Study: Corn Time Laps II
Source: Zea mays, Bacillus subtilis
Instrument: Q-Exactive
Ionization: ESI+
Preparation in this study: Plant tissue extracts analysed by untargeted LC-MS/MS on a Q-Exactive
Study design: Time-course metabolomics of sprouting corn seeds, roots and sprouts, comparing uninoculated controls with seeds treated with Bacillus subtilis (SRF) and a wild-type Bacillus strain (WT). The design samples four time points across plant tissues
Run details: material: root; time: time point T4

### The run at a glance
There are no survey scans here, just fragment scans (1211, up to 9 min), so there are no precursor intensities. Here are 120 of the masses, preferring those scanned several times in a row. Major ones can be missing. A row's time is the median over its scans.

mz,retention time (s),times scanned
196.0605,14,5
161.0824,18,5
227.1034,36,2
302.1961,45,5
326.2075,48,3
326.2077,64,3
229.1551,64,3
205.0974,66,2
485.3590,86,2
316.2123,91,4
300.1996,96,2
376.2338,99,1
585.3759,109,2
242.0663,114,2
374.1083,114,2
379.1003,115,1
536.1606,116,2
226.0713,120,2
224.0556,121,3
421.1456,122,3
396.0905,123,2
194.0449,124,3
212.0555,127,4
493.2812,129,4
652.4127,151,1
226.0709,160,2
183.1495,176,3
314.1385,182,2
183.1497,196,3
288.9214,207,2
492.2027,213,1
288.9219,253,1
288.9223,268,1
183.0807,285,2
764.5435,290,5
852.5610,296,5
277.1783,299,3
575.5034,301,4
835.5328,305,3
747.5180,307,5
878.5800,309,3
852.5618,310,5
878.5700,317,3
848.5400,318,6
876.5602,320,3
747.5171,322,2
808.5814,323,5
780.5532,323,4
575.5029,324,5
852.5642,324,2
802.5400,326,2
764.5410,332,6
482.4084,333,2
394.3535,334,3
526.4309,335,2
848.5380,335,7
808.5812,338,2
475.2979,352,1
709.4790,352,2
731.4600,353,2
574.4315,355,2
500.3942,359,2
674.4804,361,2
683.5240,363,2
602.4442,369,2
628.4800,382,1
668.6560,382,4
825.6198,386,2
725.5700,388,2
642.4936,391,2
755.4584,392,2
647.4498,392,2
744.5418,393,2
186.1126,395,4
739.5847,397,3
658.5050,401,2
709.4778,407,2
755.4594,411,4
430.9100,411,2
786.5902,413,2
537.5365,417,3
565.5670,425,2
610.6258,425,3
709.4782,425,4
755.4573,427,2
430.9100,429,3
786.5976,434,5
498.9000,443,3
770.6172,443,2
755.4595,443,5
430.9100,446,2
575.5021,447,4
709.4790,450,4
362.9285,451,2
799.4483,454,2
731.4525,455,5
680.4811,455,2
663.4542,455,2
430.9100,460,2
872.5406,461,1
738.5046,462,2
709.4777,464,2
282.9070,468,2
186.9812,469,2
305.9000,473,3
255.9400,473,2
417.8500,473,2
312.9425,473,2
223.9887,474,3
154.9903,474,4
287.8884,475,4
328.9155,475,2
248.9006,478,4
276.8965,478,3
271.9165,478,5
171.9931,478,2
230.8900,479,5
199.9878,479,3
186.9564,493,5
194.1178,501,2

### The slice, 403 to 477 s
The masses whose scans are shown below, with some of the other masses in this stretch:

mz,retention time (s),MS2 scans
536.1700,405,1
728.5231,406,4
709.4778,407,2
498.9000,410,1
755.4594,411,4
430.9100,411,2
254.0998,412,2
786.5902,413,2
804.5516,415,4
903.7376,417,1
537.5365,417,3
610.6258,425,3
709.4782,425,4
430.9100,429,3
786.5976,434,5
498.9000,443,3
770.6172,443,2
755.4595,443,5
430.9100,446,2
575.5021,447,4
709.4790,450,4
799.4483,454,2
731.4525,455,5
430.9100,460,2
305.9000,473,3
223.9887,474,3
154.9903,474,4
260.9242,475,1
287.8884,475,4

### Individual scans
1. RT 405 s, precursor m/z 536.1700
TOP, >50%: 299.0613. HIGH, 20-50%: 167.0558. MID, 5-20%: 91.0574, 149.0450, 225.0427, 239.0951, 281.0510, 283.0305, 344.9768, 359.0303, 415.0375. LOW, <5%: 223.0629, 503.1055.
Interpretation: Likely siloxane background ion. Estimated probability 0.95.

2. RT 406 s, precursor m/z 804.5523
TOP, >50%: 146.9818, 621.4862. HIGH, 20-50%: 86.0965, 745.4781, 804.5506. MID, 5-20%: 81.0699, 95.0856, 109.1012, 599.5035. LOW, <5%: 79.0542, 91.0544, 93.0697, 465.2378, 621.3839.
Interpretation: A weak lead: PC 36:4, C44H80NO8P, [M+Na]+. Estimated probability 0.59.
Peak assignments:
  m/z 81.0699 C6H9+
  m/z 86.0965 C5H12N+
  m/z 95.0856 C7H11+
  m/z 109.1012 C8H13+
  m/z 146.9818 C2H5NaO4P+
  m/z 745.4781 C41H71NaO8P+ (loss of C3H9N)
  m/z 804.5506 precursor

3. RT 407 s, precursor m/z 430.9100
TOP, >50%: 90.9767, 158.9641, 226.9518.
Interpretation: Likely salt cluster ion. Estimated probability 0.80.

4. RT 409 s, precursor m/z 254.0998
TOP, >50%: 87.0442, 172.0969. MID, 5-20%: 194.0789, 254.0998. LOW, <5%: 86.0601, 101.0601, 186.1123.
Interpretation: [M+Na]+ of C10H17NO5; best candidate, uncertain: 2-[acetyl(2-acetyloxyethyl)amino]ethyl acetate, CC(=O)OCCN(CCOC(C)=O)C(C)=O. Estimated probability 0.65. Class: Carboxylic acids and derivatives.
Chance of each structure for C10H17NO5 [M+Na]+:
  65% 2-[acetyl(2-acetyloxyethyl)amino]ethyl acetate, CC(=O)OCCN(CCOC(C)=O)C(C)=O
  35% not listed
Peak assignments:
  m/z 87.0442 C4H7O2+
  m/z 172.0969 C8H14NO3+ (loss of C2H3NaO2)
  m/z 194.0789 C8H13NNaO3+ (loss of C2H4O2)
  m/z 254.0998 precursor

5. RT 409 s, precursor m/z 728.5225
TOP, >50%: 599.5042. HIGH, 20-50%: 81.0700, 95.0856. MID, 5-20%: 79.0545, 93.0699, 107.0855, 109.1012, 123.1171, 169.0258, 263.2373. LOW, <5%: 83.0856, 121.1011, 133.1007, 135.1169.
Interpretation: [M+NH4]+ of C40H71O8P; probably CCCCCC=CCC=CCCCCCCCC(=O)OCC(COP(=O)(O)OC)OC(=O)CCCCCCCC=CCC=CCCCCC or a near isomer. Estimated probability 0.74. Class: Glycerophospholipids.
Peak assignments:
  m/z 79.0545 C6H7+
  m/z 81.0700 C6H9+
  m/z 93.0699 C7H9+
  m/z 95.0856 C7H11+
  m/z 107.0855 C8H11+
  m/z 109.1012 C8H13+
  m/z 123.1171 C9H15+
  m/z 169.0258 C4H10O5P+
  m/z 263.2373 C18H31O+
  m/z 599.5042 C39H67O4+

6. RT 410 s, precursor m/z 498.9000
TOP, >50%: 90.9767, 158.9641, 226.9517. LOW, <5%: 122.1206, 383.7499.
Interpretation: Likely salt cluster ion. Estimated probability 0.96.

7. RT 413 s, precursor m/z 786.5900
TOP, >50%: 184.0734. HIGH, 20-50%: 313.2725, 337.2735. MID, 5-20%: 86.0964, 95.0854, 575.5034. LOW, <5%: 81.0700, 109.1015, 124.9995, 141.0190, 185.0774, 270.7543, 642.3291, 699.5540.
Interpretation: Fragments with one fitting formula: 95.0854 C7H11+, 86.0964 C5H12N+.

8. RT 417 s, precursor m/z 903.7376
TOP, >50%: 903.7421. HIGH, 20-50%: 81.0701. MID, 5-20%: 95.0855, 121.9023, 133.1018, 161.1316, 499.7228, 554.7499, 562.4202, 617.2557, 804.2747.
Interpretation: C57H100NaO6+; most likely C57H100O6 as [M+Na]+. No structure assigned. A better scan would help confirm this. Estimated probability 0.85.
Peak assignments:
  m/z 81.0701 C6H9+
  m/z 95.0855 C7H11+
  m/z 133.1018 C10H13+
  m/z 161.1316 C12H17+
  m/z 903.7421 precursor

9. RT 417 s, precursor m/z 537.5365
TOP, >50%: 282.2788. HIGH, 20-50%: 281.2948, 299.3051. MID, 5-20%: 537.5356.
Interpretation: [M+H]+ of C34H68N2O2; probably N-[2-(hexadecanoylamino)ethyl]hexadecanamide, CCCCCCCCCCCCCCCC(=O)NCCNC(=O)CCCCCCCCCCCCCCC or a near isomer. Estimated probability 0.73.
Peak assignments:
  m/z 281.2948 C18H37N2+
  m/z 282.2788 C18H36NO+
  m/z 299.3051 C18H39N2O+
  m/z 537.5356 precursor

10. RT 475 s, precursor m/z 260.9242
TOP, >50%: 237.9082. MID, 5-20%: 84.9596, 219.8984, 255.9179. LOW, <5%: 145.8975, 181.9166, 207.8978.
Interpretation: Likely inorganic or metal-containing ion. Estimated probability 0.80.

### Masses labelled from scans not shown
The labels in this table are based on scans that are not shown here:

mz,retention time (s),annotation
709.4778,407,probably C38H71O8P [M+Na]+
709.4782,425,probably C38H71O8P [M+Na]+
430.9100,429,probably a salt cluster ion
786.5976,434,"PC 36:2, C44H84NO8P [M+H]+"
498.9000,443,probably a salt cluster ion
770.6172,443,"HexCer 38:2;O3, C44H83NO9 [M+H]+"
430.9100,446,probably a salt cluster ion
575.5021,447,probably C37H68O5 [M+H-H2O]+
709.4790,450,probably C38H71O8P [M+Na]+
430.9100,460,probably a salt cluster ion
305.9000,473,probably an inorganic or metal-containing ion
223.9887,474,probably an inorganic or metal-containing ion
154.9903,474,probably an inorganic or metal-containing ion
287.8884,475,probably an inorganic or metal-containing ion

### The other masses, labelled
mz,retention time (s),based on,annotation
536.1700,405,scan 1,probably a siloxane background ion
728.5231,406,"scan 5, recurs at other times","likely CCCCCC=CCC=CCCCCCCCC(=O)OCC(COP(=O)(O)OC)OC(=O)CCCCCCCC=CCC=CCCCCC or an isomer, C40H71O8P [M+NH4]+ (perhaps background, or a peak's tail)"
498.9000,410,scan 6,probably a salt cluster ion
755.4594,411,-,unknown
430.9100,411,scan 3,probably a salt cluster ion
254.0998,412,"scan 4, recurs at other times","tentatively 2-[acetyl(2-acetyloxyethyl)amino]ethyl acetate, C10H17NO5 [M+Na]+, usually a lab contaminant (perhaps background, or a peak's tail)"
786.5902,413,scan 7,unknown
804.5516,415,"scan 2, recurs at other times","tentatively PC 36:4, C44H80NO8P [M+Na]+ (perhaps background, or a peak's tail)"
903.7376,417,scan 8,probably C57H100O6 [M+Na]+
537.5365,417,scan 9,"likely N-[2-(hexadecanoylamino)ethyl]hexadecanamide or an isomer, C34H68N2O2 [M+H]+, usually a lab contaminant"
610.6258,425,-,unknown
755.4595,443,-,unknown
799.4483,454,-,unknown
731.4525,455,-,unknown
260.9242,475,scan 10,probably an inorganic or metal-containing ion